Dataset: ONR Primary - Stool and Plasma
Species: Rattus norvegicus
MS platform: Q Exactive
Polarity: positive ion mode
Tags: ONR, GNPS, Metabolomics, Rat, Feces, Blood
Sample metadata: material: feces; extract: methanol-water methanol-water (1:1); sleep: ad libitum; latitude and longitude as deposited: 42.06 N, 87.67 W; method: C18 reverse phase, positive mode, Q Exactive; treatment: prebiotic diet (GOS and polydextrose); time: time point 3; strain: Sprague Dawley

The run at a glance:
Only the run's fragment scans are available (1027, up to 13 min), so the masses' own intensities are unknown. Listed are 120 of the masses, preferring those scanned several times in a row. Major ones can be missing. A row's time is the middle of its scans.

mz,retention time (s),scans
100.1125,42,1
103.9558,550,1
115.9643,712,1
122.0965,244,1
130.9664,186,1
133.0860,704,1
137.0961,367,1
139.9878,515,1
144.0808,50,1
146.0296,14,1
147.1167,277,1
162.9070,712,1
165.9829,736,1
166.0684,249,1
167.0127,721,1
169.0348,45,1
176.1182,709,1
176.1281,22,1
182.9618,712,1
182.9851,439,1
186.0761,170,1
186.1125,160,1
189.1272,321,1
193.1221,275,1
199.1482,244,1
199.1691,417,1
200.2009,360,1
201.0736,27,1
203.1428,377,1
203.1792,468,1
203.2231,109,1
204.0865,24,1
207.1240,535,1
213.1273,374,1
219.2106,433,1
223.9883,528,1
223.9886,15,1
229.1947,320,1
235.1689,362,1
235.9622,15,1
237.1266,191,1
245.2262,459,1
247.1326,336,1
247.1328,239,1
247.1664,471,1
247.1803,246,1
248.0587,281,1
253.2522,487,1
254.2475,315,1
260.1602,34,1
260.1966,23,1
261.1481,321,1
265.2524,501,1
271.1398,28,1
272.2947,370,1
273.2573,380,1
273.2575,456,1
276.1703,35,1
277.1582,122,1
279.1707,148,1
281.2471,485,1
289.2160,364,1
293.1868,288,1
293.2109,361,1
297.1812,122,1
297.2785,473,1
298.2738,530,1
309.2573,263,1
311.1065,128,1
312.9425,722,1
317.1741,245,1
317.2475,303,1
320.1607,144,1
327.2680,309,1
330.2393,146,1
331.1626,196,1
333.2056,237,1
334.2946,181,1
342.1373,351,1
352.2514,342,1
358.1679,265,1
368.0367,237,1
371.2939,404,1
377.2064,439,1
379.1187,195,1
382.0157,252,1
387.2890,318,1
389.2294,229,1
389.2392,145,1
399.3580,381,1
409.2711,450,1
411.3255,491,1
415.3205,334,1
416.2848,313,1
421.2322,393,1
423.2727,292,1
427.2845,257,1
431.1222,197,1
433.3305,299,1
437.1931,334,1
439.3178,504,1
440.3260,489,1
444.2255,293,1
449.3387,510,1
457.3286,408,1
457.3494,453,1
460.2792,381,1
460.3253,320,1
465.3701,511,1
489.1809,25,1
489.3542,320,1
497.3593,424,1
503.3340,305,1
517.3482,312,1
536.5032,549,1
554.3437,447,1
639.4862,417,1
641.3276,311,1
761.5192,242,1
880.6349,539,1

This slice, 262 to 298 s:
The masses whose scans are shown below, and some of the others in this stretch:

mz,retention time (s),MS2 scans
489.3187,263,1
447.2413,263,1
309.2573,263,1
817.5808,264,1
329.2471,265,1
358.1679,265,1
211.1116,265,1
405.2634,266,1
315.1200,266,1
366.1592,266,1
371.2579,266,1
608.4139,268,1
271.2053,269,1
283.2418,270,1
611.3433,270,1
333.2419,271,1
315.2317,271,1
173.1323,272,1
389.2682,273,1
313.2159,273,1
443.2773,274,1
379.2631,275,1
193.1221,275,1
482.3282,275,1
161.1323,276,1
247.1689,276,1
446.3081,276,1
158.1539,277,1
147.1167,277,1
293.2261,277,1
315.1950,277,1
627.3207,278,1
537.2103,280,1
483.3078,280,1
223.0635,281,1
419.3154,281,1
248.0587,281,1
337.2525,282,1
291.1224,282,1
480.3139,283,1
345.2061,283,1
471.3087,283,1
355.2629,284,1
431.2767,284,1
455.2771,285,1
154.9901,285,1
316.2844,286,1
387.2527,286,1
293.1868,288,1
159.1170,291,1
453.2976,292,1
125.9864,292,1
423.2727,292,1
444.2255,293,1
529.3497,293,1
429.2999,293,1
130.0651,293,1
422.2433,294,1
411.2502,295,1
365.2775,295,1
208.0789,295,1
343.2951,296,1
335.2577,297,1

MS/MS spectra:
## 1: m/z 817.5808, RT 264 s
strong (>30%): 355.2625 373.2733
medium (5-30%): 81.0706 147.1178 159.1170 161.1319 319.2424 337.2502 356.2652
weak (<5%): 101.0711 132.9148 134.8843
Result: Ion formula C48H81O10+; adduct and structure open.

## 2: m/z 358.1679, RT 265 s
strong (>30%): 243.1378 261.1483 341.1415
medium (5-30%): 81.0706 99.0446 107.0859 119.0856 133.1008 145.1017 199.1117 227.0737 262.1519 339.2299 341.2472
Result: Ion formula C17H28NO5S+; adduct and structure open.
Fragment ions: m/z 341.1415 C17H25O5S+ (loss of NH3); m/z 261.1483 C16H21O3+; m/z 243.1378 C16H19O2+; m/z 227.0737 C11H15O3S+ (loss of C6H13NO2); m/z 199.1117 C14H15O+; m/z 145.1017 C11H13+; m/z 133.1008 C10H13+; m/z 119.0856 C9H11+; m/z 107.0859 C8H11+; m/z 99.0446 C5H7O2+; m/z 81.0706 C6H9+

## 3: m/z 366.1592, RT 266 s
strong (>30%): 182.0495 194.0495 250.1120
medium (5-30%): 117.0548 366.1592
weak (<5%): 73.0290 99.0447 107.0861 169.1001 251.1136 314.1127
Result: C16H24N5O3S+; most likely C16H23N5O3S as [M+H]+. No structure assigned.
Candidates for C16H23N5O3S [M+H]+, with the chance of each: CSc1nc(NCC=C(C)C)c2ncn(C3CC(O)C(CO)O3)c2n1 (in silico) (0.19); none of these (0.81)
Fragment ions: m/z 366.1592 C16H24N5O3S+ precursor; m/z 250.1120 C11H16N5S+ (loss of C5H8O3); m/z 194.0495 C7H8N5S+ (loss of C9H16O3); m/z 182.0495 C6H8N5S+ (loss of C10H16O3); m/z 117.0548 C5H9O3+; m/z 99.0447 C5H7O2+

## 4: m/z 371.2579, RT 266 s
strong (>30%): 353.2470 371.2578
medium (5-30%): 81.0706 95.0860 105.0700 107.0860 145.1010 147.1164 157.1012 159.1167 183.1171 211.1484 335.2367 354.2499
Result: Ion formula C24H35O3+; adduct and structure open. Class: Steroids and steroid derivatives.
Fragment ions: m/z 371.2578 C24H35O3+ precursor; m/z 353.2470 C24H33O2+ (loss of H2O); m/z 335.2367 C24H31O+ (loss of 2 H2O); m/z 211.1484 C16H19+ (loss of C8H16O3); m/z 183.1171 C14H15+ (loss of C10H20O3); m/z 159.1167 C12H15+; m/z 157.1012 C12H13+; m/z 147.1164 C11H15+; m/z 145.1010 C11H13+; m/z 107.0860 C8H11+; m/z 105.0700 C8H9+; m/z 95.0860 C7H11+; m/z 81.0706 C6H9+

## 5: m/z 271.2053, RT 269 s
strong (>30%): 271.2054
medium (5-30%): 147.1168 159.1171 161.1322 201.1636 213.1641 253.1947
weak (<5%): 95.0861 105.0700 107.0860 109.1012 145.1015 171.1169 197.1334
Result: Ion formula C19H27O+; adduct and structure open. Class: Steroids and steroid derivatives.
Fragment ions: m/z 271.2054 C19H27O+ precursor; m/z 253.1947 C19H25+ (loss of H2O); m/z 213.1641 C16H21+ (loss of C3H6O); m/z 201.1636 C15H21+ (loss of C4H6O); m/z 197.1334 C15H17+ (loss of C4H10O); m/z 171.1169 C13H15+ (loss of C6H12O); m/z 161.1322 C12H17+ (loss of C7H10O); m/z 159.1171 C12H15+ (loss of C7H12O); m/z 147.1168 C11H15+ (loss of C8H12O); m/z 145.1015 C11H13+ (loss of C8H14O); m/z 109.1012 C8H13+ (loss of C11H14O); m/z 107.0860 C8H11+ (loss of C11H16O); m/z 105.0700 C8H9+ (loss of C11H18O); m/z 95.0861 C7H11+ (loss of C12H16O)

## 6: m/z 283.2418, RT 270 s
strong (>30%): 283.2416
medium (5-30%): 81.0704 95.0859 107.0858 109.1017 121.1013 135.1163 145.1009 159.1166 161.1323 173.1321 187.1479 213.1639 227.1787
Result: Ion formula C21H31+; adduct and structure open.
Candidates for C21H34O2 [M+H-2H2O]+, with the chance of each: C=CC1CCC2C3C(O)CC4CC(O)CCC4(C)C3CCC12C (0.13); C=CC1CCC2C3CCC4CC(O)CCC4(C)C3CC(O)C12C (0.09); none of these (0.78)
Fragment ions: m/z 283.2416 C21H31+ precursor; m/z 213.1639 C16H21+ (loss of C5H10); m/z 187.1479 C14H19+ (loss of C7H12); m/z 173.1321 C13H17+ (loss of C8H14); m/z 161.1323 C12H17+ (loss of C9H14); m/z 159.1166 C12H15+ (loss of C9H16); m/z 145.1009 C11H13+ (loss of C10H18); m/z 135.1163 C10H15+ (loss of C11H16); m/z 121.1013 C9H13+ (loss of C12H18); m/z 109.1017 C8H13+ (loss of C13H18); m/z 107.0858 C8H11+ (loss of C13H20); m/z 95.0859 C7H11+ (loss of C14H20); m/z 81.0704 C6H9+

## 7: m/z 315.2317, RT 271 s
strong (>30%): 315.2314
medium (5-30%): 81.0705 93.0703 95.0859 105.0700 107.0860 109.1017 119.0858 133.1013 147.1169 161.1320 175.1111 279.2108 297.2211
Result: Ion formula C21H31O2+; adduct and structure open.
Fragment ions: m/z 315.2314 C21H31O2+ precursor; m/z 297.2211 C21H29O+ (loss of H2O); m/z 279.2108 C21H27+ (loss of 2 H2O); m/z 175.1111 C12H15O+ (loss of C9H16O); m/z 161.1320 C12H17+ (loss of C9H14O2); m/z 147.1169 C11H15+ (loss of C10H16O2); m/z 133.1013 C10H13+ (loss of C11H18O2); m/z 119.0858 C9H11+ (loss of C12H20O2); m/z 109.1017 C8H13+; m/z 107.0860 C8H11+; m/z 105.0700 C8H9+; m/z 95.0859 C7H11+; m/z 93.0703 C7H9+; m/z 81.0705 C6H9+

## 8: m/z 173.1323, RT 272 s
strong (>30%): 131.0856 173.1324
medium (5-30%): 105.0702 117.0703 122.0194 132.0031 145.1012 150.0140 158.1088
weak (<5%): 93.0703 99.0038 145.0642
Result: Ion formula C13H17+; adduct and structure open.
Candidates for C13H18O [M+H-H2O]+, with the chance of each: 1,4,4-trimethyl-2,3-dihydronaphthalen-1-ol, CC1(C)CCC(C)(O)c2ccccc21 (0.04); 2-(5,6,7,8-tetrahydronaphthalen-2-yl)propan-2-ol, CC(C)(O)c1ccc2c(c1)CCCC2 (0.04); 2-(5,6,7,8-tetrahydronaphthalen-1-yl)propan-2-ol, CC(C)(O)c1cccc2c1CCCC2 (0.03); none of these (0.89)
Fragment ions: m/z 173.1324 C13H17+ precursor; m/z 158.1088 C12H14+•; m/z 145.1012 C11H13+ (loss of C2H4); m/z 131.0856 C10H11+ (loss of C3H6); m/z 117.0703 C9H9+ (loss of C4H8); m/z 105.0702 C8H9+ (loss of C5H8); m/z 93.0703 C7H9+ (loss of C6H8)

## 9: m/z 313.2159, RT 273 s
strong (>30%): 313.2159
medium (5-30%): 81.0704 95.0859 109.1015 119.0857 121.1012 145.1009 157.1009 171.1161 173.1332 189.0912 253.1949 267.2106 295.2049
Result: Ion formula C21H29O2+; adduct and structure open.
Fragment ions: m/z 313.2159 C21H29O2+ precursor; m/z 267.2106 C20H27+ (loss of CH2O2); m/z 253.1949 C19H25+ (loss of C2H4O2); m/z 189.0912 C12H13O2+ (loss of C9H16); m/z 173.1332 C13H17+ (loss of C8H12O2); m/z 171.1161 C13H15+ (loss of C8H14O2); m/z 157.1009 C12H13+ (loss of C9H16O2); m/z 145.1009 C11H13+ (loss of C10H16O2); m/z 121.1012 C9H13+ (loss of C12H16O2); m/z 119.0857 C9H11+ (loss of C12H18O2); m/z 109.1015 C8H13+; m/z 95.0859 C7H11+; m/z 81.0704 C6H9+

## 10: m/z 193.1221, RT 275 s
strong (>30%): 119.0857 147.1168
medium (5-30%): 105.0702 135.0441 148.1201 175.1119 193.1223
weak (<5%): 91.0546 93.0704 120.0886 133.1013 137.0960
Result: Level 3: related to the [M+H-H2O]+ ion of Methyl jasmonate, CCC=CCC1C(=O)CCC1CC(=O)OC, with -CH2 (-14.0157 Da). That gives C12H17O2+. Treat the relationship as a lead only.
Fragment ions: m/z 193.1223 C12H17O2+ precursor; m/z 175.1119 C12H15O+ (loss of H2O); m/z 147.1168 C11H15+ (loss of CH2O2); m/z 133.1013 C10H13+ (loss of C2H4O2); m/z 119.0857 C9H11+ (loss of C3H6O2); m/z 105.0702 C8H9+ (loss of C4H8O2); m/z 93.0704 C7H9+ (loss of C5H8O2); m/z 91.0546 C7H7+ (loss of C5H10O2)

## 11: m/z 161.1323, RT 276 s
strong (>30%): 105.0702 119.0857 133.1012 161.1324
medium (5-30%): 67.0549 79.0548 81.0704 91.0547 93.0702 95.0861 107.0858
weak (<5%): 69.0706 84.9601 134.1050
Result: Ion formula C12H17+; adduct and structure open.
Fragment ions: m/z 161.1324 C12H17+ precursor; m/z 133.1012 C10H13+ (loss of C2H4); m/z 119.0857 C9H11+ (loss of C3H6); m/z 107.0858 C8H11+ (loss of C4H6); m/z 105.0702 C8H9+ (loss of C4H8); m/z 95.0861 C7H11+ (loss of C5H6); m/z 93.0702 C7H9+ (loss of C5H8); m/z 91.0547 C7H7+ (loss of C5H10); m/z 81.0704 C6H9+ (loss of C6H8); m/z 79.0548 C6H7+ (loss of C6H10); m/z 69.0706 C5H9+ (loss of C7H8); m/z 67.0549 C5H7+ (loss of C7H10)

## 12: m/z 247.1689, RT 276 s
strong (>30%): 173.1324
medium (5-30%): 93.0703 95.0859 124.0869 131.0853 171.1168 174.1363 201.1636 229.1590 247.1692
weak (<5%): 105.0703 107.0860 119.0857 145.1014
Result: Ion formula C16H23O2+; adduct and structure open.
Fragment ions: m/z 247.1692 C16H23O2+ precursor; m/z 229.1590 C16H21O+ (loss of H2O); m/z 201.1636 C15H21+ (loss of CH2O2); m/z 173.1324 C13H17+ (loss of C3H6O2); m/z 171.1168 C13H15+ (loss of C3H8O2); m/z 145.1014 C11H13+ (loss of C5H10O2); m/z 131.0853 C10H11+ (loss of C6H12O2); m/z 119.0857 C9H11+ (loss of C7H12O2); m/z 105.0703 C8H9+ (loss of C8H14O2); m/z 95.0859 C7H11+ (loss of C9H12O2); m/z 93.0703 C7H9+ (loss of C9H14O2)

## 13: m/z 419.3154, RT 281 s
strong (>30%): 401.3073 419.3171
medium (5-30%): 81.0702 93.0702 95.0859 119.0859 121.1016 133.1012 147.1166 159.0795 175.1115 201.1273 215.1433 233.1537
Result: Ion formula C26H43O4+; adduct and structure open.
Candidates for C26H42O4 [M+H]+, with the chance of each: CC=C1C(O)C2C(CCC3(C)C(C(C)CCC(=O)O)CCC23)C2(C)CCC(O)CC12 (0.07); Maxacalcitol, C=C1C(=CC=C2CCCC3(C)C2CCC3C(C)OCCC(C)(C)O)CC(O)CC1O (0.07); none of these (0.86)
Fragment ions: m/z 419.3171 C26H43O4+ precursor; m/z 233.1537 C15H21O2+ (loss of C11H22O2); m/z 215.1433 C15H19O+; m/z 201.1273 C14H17O+; m/z 175.1115 C12H15O+; m/z 147.1166 C11H15+; m/z 133.1012 C10H13+; m/z 121.1016 C9H13+; m/z 119.0859 C9H11+; m/z 95.0859 C7H11+; m/z 93.0702 C7H9+; m/z 81.0702 C6H9+

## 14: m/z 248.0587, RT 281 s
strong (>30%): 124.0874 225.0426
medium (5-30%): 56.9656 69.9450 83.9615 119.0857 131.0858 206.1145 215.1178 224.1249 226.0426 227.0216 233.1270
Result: Reads as siloxane background ion.

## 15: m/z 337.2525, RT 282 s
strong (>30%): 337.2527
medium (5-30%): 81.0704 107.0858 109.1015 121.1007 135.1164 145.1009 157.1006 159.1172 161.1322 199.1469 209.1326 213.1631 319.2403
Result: Best ion formula, uncertain: C24H33O+.
Fragment ions: m/z 337.2527 C24H33O+ precursor; m/z 213.1631 C16H21+ (loss of C8H12O); m/z 209.1326 C16H17+ (loss of C8H16O); m/z 161.1322 C12H17+ (loss of C12H16O); m/z 159.1172 C12H15+ (loss of C12H18O); m/z 157.1006 C12H13+ (loss of C12H20O); m/z 145.1009 C11H13+ (loss of C13H20O); m/z 135.1164 C10H15+; m/z 121.1007 C9H13+; m/z 109.1015 C8H13+; m/z 107.0858 C8H11+; m/z 81.0704 C6H9+

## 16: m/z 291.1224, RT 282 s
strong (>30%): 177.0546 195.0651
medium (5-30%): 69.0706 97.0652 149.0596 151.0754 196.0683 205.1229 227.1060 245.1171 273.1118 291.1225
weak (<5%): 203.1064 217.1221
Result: C16H19O5+; most likely C16H18O5 as [M+H]+. No structure assigned.
Fragment ions: m/z 291.1225 C16H19O5+ precursor; m/z 273.1118 C16H17O4+ (loss of H2O); m/z 245.1171 C15H17O3+ (loss of CH2O2); m/z 227.1060 C15H15O2+ (loss of CH2O2 + H2O); m/z 217.1221 C14H17O2+ (loss of C2H2O3); m/z 205.1229 C13H17O2+ (loss of C3H2O3); m/z 203.1064 C13H15O2+ (loss of C3H4O3); m/z 195.0651 C10H11O4+ (loss of C6H8O); m/z 177.0546 C10H9O3+ (loss of C6H10O2); m/z 151.0754 C9H11O2+ (loss of C7H8O3); m/z 149.0596 C9H9O2+ (loss of C7H10O3); m/z 97.0652 C6H9O+ (loss of C10H10O4); m/z 69.0706 C5H9+

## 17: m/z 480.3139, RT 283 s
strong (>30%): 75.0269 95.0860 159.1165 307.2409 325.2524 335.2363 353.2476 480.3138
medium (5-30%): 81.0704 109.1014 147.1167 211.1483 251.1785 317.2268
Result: C27H46NO4S+; most likely C27H45NO4S as [M+H]+. No structure assigned. Class: Steroids and steroid derivatives.
Candidates for C27H45NO4S [M+H]+, with the chance of each: CSCCNC(=O)C=CC(C)C1CCC2C3C(O)C(O)C4CC(O)CCC4(C)C3CCC12C (in silico) (0.11); CSCCNC(=O)CC=C(C)C1CCC2C3C(O)CC4CC(O)CCC4(C)C3CC(O)C12C (in silico) (0.04); none of these (0.85)
Fragment ions: m/z 480.3138 C27H46NO4S+ precursor; m/z 353.2476 C24H33O2+; m/z 325.2524 C23H33O+; m/z 317.2268 C24H29+; m/z 211.1483 C16H19+; m/z 159.1165 C12H15+; m/z 147.1167 C11H15+; m/z 109.1014 C8H13+; m/z 95.0860 C7H11+; m/z 81.0704 C6H9+; m/z 75.0269 C3H7S+

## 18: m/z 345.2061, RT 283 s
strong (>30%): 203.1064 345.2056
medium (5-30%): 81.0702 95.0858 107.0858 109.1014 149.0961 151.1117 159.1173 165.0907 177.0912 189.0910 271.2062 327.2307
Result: Ion formula C21H29O4+; adduct and structure open.
Fragment ions: m/z 345.2056 C21H29O4+ precursor; m/z 271.2062 C19H27O+ (loss of C2H2O3); m/z 203.1064 C13H15O2+ (loss of C8H14O2); m/z 189.0910 C12H13O2+ (loss of C9H16O2); m/z 177.0912 C11H13O2+ (loss of C10H16O2); m/z 165.0907 C10H13O2+ (loss of C11H16O2); m/z 159.1173 C12H15+ (loss of C9H14O4); m/z 151.1117 C10H15O+ (loss of C11H14O3); m/z 149.0961 C10H13O+ (loss of C11H16O3); m/z 109.1014 C8H13+; m/z 107.0858 C8H11+; m/z 95.0858 C7H11+; m/z 81.0702 C6H9+

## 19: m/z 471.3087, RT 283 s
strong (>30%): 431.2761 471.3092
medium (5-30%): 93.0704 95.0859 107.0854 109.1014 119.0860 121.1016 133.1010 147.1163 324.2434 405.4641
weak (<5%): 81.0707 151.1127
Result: Best ion formula, uncertain: C27H44NaO5+.
Candidates for C27H44O5 [M+Na]+, with the chance of each: C=CCC1C(O)C2C(CC(O)C3(C)C(C(C)CCC(=O)O)CCC23)C2(C)CCC(O)CC12 (0.10); C=CCOC(=O)CCC(C)C1CCC2C3C(O)CC4CC(O)CCC4(C)C3CC(O)C12C (0.03); none of these (0.87)
Fragment ions: m/z 471.3092 C27H44NaO5+ precursor; m/z 431.2761 C24H40NaO5+ (loss of C3H4); m/z 324.2434 C21H33NaO+•; m/z 151.1127 C10H15O+; m/z 147.1163 C11H15+; m/z 133.1010 C10H13+; m/z 121.1016 C9H13+; m/z 119.0860 C9H11+; m/z 109.1014 C8H13+; m/z 107.0854 C8H11+; m/z 95.0859 C7H11+; m/z 93.0704 C7H9+; m/z 81.0707 C6H9+

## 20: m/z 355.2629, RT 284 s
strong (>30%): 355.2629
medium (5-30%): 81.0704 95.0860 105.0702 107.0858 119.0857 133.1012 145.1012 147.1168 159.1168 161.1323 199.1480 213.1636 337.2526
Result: Ion formula C24H35O2+; adduct and structure open. Class: Steroids and steroid derivatives.
Fragment ions: m/z 355.2629 C24H35O2+ precursor; m/z 337.2526 C24H33O+ (loss of H2O); m/z 213.1636 C16H21+ (loss of C8H14O2); m/z 199.1480 C15H19+ (loss of C9H16O2); m/z 161.1323 C12H17+ (loss of C12H18O2); m/z 159.1168 C12H15+ (loss of C12H20O2); m/z 147.1168 C11H15+; m/z 145.1012 C11H13+; m/z 133.1012 C10H13+; m/z 119.0857 C9H11+; m/z 107.0858 C8H11+; m/z 105.0702 C8H9+; m/z 95.0860 C7H11+; m/z 81.0704 C6H9+

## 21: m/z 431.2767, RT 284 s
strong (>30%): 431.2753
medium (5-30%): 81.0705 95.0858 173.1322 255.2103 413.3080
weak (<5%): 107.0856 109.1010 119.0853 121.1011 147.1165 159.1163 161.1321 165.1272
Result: C24H40NaO5+; most likely C24H40O5 as [M+Na]+. No structure assigned.
Candidates for C24H40O5 [M+Na]+, with the chance of each: cholic acid, CC(CCC(=O)O)C1CCC2C3C(O)CC4CC(O)CCC4(C)C3CC(O)C12C (0.22); CC(C(=O)OCCO)C1CCC2C3C(O)CC4CC(O)CCC4(C)C3CCC12C (0.05); 3alpha,11beta,12beta-Trihydroxy-5beta-cholan-24-oic Acid, CC(CCC(=O)O)C1CCC2C3CCC4CC(O)CCC4(C)C3C(O)C(O)C12C (0.04); 6a,12a-Dihydroxylithocholic acid, CC(CCC(=O)O)C1CCC2C3CC(O)C4CC(O)CCC4(C)C3CC(O)C12C (0.04); 1,3,12-Trihydroxycholan-24-oic acid, CC(CCC(=O)O)C1CCC2C3CCC4CC(O)CC(O)C4(C)C3CC(O)C12C (0.03); none of these (0.62)
Fragment ions: m/z 431.2753 C24H40NaO5+ precursor; m/z 255.2103 C19H27+; m/z 173.1322 C13H17+; m/z 165.1272 C11H17O+; m/z 161.1321 C12H17+; m/z 159.1163 C12H15+; m/z 147.1165 C11H15+; m/z 121.1011 C9H13+; m/z 119.0853 C9H11+; m/z 109.1010 C8H13+; m/z 107.0856 C8H11+; m/z 95.0858 C7H11+; m/z 81.0705 C6H9+

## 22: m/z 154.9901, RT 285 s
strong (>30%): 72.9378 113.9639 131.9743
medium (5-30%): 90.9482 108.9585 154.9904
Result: Reads as inorganic or metal-containing ion.

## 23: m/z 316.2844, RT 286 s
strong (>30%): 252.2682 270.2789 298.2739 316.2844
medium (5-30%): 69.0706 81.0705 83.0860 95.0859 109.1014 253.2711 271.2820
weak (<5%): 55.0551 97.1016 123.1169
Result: C18H38NO3+; most likely C18H37NO3 as [M+H]+. No structure assigned.
Fragment ions: m/z 316.2844 C18H38NO3+ precursor; m/z 298.2739 C18H36NO2+ (loss of H2O); m/z 270.2789 C17H36NO+ (loss of CH2O2); m/z 252.2682 C17H34N+ (loss of CH2O2 + H2O); m/z 109.1014 C8H13+; m/z 97.1016 C7H13+; m/z 95.0859 C7H11+; m/z 83.0860 C6H11+; m/z 81.0705 C6H9+; m/z 69.0706 C5H9+; m/z 55.0551 C4H7+

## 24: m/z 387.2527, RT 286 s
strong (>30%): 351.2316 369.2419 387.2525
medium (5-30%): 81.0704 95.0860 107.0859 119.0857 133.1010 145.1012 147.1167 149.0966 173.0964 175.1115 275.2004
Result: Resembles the [M+H-2H2O]+ spectrum of Muricholic acid (CC(CCC(=O)O)C1CCC2C3C(O)C(O)C4CC(O)CCC4(C)C3CCC12C, m/z 373.2737); the precursor differs by +O -H2. That gives C24H35O4+. The link is tentative.
Fragment ions: m/z 387.2525 C24H35O4+ precursor; m/z 369.2419 C24H33O3+ (loss of H2O); m/z 351.2316 C24H31O2+ (loss of 2 H2O); m/z 175.1115 C12H15O+; m/z 173.0964 C12H13O+; m/z 149.0966 C10H13O+; m/z 147.1167 C11H15+; m/z 145.1012 C11H13+; m/z 133.1010 C10H13+; m/z 119.0857 C9H11+; m/z 107.0859 C8H11+; m/z 95.0860 C7H11+; m/z 81.0704 C6H9+

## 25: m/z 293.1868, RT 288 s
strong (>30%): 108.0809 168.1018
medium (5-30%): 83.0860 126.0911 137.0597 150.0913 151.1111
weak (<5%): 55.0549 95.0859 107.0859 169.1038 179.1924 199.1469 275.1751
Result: Ion formula C16H25N2O3+; adduct and structure open.
Fragment ions: m/z 275.1751 C16H23N2O2+ (loss of H2O); m/z 168.1018 C9H14NO2+ (loss of C7H11NO); m/z 151.1111 C10H15O+ (loss of C6H10N2O2); m/z 150.0913 C9H12NO+ (loss of C7H13NO2); m/z 137.0597 C8H9O2+ (loss of C8H16N2O); m/z 126.0911 C7H12NO+ (loss of C9H13NO2); m/z 108.0809 C7H10N+ (loss of C9H15NO3); m/z 83.0860 C6H11+

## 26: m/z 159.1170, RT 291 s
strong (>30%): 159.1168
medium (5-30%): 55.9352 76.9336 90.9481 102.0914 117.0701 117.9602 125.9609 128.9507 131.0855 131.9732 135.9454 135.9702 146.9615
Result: Best ion formula, uncertain: C12H15+.

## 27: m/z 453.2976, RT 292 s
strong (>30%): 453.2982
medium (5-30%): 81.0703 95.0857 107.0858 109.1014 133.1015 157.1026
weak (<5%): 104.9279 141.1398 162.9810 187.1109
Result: Best ion formula, uncertain: C27H42NaO4+.
Fragment ions: m/z 453.2982 C27H42NaO4+ precursor; m/z 133.1015 C10H13+; m/z 109.1014 C8H13+; m/z 107.0858 C8H11+; m/z 95.0857 C7H11+; m/z 81.0703 C6H9+

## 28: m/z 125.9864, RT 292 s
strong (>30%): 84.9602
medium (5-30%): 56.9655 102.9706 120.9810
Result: Reads as calcium adduct ion (CaC3H4NO2+).

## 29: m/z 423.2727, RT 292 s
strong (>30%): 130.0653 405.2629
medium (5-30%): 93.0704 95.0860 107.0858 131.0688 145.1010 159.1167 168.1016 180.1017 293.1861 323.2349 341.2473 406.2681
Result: C24H39O6+; most likely C24H38O6 as [M+H]+. No structure assigned. A better scan would help confirm this.
Fragment ions: m/z 405.2629 C24H37O5+ (loss of H2O); m/z 341.2473 C23H33O2+; m/z 159.1167 C12H15+; m/z 145.1010 C11H13+; m/z 107.0858 C8H11+; m/z 95.0860 C7H11+; m/z 93.0704 C7H9+

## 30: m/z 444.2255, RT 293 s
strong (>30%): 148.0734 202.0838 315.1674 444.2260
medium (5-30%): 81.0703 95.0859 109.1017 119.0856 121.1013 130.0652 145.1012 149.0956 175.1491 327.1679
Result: Best ion formula, uncertain: C25H31N3NaO3+. A better scan would help confirm this.
Fragment ions: m/z 444.2260 C25H31N3NaO3+ precursor; m/z 327.1679 C17H24N2NaO3+ (loss of C8H7N); m/z 315.1674 C16H24N2NaO3+ (loss of C9H7N); m/z 202.0838 C10H13NNaO2+; m/z 175.1491 C13H19+; m/z 149.0956 C10H13O+; m/z 148.0734 C7H11NNaO+; m/z 145.1012 C11H13+; m/z 130.0652 C9H8N+; m/z 121.1013 C9H13+; m/z 119.0856 C9H11+; m/z 109.1017 C8H13+; m/z 95.0859 C7H11+; m/z 81.0703 C6H9+

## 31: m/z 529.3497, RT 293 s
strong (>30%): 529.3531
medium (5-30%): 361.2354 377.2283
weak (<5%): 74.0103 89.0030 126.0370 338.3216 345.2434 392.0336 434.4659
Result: Best ion formula, uncertain: C30H50NaO6+.

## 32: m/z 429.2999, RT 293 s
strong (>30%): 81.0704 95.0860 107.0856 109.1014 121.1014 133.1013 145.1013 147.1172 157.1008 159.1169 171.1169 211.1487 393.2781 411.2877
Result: Ion formula C27H41O4+; adduct and structure open.
Fragment ions: m/z 211.1487 C16H19+; m/z 171.1169 C13H15+; m/z 159.1169 C12H15+; m/z 157.1008 C12H13+; m/z 147.1172 C11H15+; m/z 145.1013 C11H13+; m/z 133.1013 C10H13+; m/z 121.1014 C9H13+; m/z 109.1014 C8H13+; m/z 107.0856 C8H11+; m/z 95.0860 C7H11+; m/z 81.0704 C6H9+

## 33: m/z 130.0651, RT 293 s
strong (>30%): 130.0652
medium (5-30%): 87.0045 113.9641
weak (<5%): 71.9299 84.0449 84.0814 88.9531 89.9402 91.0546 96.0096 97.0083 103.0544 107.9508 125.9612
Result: Best ion formula, uncertain: C9H8N+. May be an in-source fragment.

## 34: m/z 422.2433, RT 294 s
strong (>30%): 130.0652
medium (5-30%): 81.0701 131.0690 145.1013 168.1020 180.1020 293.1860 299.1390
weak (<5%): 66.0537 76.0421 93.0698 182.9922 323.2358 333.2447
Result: C25H32N3O3+; most likely C25H31N3O3 as [M+H]+. No structure assigned.
Fragment ions: m/z 299.1390 C17H19N2O3+ (loss of C8H13N); m/z 293.1860 C16H25N2O3+ (loss of C9H7N); m/z 180.1020 C10H14NO2+; m/z 168.1020 C9H14NO2+; m/z 145.1013 C11H13+; m/z 130.0652 C9H8N+; m/z 93.0698 C7H9+; m/z 81.0701 C6H9+

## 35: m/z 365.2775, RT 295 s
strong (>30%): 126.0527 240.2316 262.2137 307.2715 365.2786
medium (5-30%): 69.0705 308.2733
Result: Lauramidopropyl betaine, CCCCCCCCCCCC(=O)NCCC[N+](C)(C)CC(=O)[O-] or a close isomer (C19H38N2O3, [M+Na]+).
Fragment ions: m/z 365.2786 C19H38N2NaO3+ precursor; m/z 307.2715 C17H36N2NaO+ (loss of C2H2O2); m/z 262.2137 C15H29NNaO+ (loss of C4H9NO2); m/z 240.2316 C15H30NO+ (loss of C4H8NNaO2); m/z 126.0527 C4H9NNaO2+; m/z 69.0705 C5H9+

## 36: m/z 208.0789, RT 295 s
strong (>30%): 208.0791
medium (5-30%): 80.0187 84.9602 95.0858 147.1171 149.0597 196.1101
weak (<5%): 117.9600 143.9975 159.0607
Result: Low-mass fragments fit 95.0858 C7H11+.

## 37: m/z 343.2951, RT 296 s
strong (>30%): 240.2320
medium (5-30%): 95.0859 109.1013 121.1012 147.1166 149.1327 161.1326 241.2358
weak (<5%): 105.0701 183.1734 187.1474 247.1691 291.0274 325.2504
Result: Comes out with scan 35, and together they fit one molecule, C19H38N2O3, as [M+Na]+ there and [M+H]+ here. So this ion is probably C19H39N2O3+.
Fragment ions: m/z 240.2320 C15H30NO+ (loss of C4H9NO2); m/z 187.1474 C14H19+; m/z 161.1326 C12H17+; m/z 149.1327 C11H17+; m/z 147.1166 C11H15+; m/z 121.1012 C9H13+; m/z 109.1013 C8H13+; m/z 105.0701 C8H9+; m/z 95.0859 C7H11+

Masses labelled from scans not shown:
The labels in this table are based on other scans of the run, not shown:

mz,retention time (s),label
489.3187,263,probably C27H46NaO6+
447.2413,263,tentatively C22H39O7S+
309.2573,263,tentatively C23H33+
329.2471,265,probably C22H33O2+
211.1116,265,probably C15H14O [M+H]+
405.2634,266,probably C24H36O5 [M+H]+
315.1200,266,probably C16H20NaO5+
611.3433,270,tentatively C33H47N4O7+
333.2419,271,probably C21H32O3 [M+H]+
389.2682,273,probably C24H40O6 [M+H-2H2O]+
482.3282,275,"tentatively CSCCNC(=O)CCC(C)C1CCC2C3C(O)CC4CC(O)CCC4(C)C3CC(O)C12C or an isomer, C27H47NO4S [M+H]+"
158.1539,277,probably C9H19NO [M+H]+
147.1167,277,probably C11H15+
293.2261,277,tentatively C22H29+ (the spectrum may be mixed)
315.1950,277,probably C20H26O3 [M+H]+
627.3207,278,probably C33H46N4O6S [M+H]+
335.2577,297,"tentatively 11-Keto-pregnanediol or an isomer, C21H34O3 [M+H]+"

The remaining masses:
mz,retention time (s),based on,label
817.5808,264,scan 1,probably C48H81O10+
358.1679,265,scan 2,C17H28NO5S+
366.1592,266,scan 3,probably C16H23N5O3S [M+H]+
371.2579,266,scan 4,C24H35O3+
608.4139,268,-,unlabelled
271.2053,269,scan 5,C19H27O+
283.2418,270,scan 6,C21H31+
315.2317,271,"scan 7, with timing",probably [M+H-H2O]+ of the molecule that gives 333.2419 (C21H32O3)
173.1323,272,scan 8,C13H17+
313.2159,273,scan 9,C21H29O2+
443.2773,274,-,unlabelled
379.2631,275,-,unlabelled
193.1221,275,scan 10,C12H17O2+
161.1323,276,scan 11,C12H17+
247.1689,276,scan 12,C16H23O2+
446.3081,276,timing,probably [M+H-2H2O]+ of the molecule that gives 482.3282 (C27H47NO4S)
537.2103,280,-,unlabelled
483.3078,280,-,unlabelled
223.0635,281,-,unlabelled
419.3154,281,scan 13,C26H43O4+
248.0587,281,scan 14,probably a siloxane background ion
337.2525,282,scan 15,tentatively C24H33O+
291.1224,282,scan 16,probably C16H18O5 [M+H]+
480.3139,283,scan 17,probably C27H45NO4S [M+H]+
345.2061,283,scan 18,C21H29O4+
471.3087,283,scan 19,tentatively C27H44NaO5+
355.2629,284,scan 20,C24H35O2+
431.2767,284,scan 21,probably C24H40O5 [M+Na]+
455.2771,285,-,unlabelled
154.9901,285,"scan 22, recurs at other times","probably an inorganic or metal-containing ion (perhaps background, or a peak's tail)"
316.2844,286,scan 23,probably C18H37NO3 [M+H]+
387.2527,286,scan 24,C24H35O4+
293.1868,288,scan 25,C16H25N2O3+
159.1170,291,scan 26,tentatively C12H15+
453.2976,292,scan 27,tentatively C27H42NaO4+
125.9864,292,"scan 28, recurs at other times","probably a calcium adduct ion (perhaps background, or a peak's tail)"
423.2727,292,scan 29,probably C24H38O6 [M+H]+
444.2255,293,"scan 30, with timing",probably [M+Na]+ of the molecule that gives 422.2433 (C25H31N3O3)
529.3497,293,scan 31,tentatively C30H50NaO6+
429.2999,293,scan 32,C27H41O4+
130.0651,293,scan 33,tentatively C9H8N+
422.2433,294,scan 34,probably C25H31N3O3 [M+H]+
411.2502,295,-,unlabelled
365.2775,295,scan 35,"Lauramidopropyl betaine or an isomer, C19H38N2O3 [M+Na]+, usually a lab contaminant"
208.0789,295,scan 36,unlabelled
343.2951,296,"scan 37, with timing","probably [M+H]+ of the molecule that gives 365.2775 (Lauramidopropyl betaine or an isomer), usually a lab contaminant"

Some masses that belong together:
- At 271 s, 2 masses probably come from one molecule, C21H32O3: 333.2419 [M+H]+ and 315.2317 [M+H-H2O]+.
- At 275 s, 2 masses probably come from one molecule, tentatively CSCCNC(=O)CCC(C)C1CCC2C3C(O)CC4CC(O)CCC4(C)C3CC(O)C12C or an isomer (C27H47NO4S): 482.3282 [M+H]+ and 446.3081 [M+H-2H2O]+.
- At 294 s, 2 masses probably come from one molecule, C25H31N3O3: 422.2433 [M+H]+ and 444.2255 [M+Na]+.
- At 295 s, 2 masses probably come from one molecule, Lauramidopropyl betaine or an isomer (C19H38N2O3), usually a lab contaminant: 365.2775 [M+Na]+ and 343.2951 [M+H]+.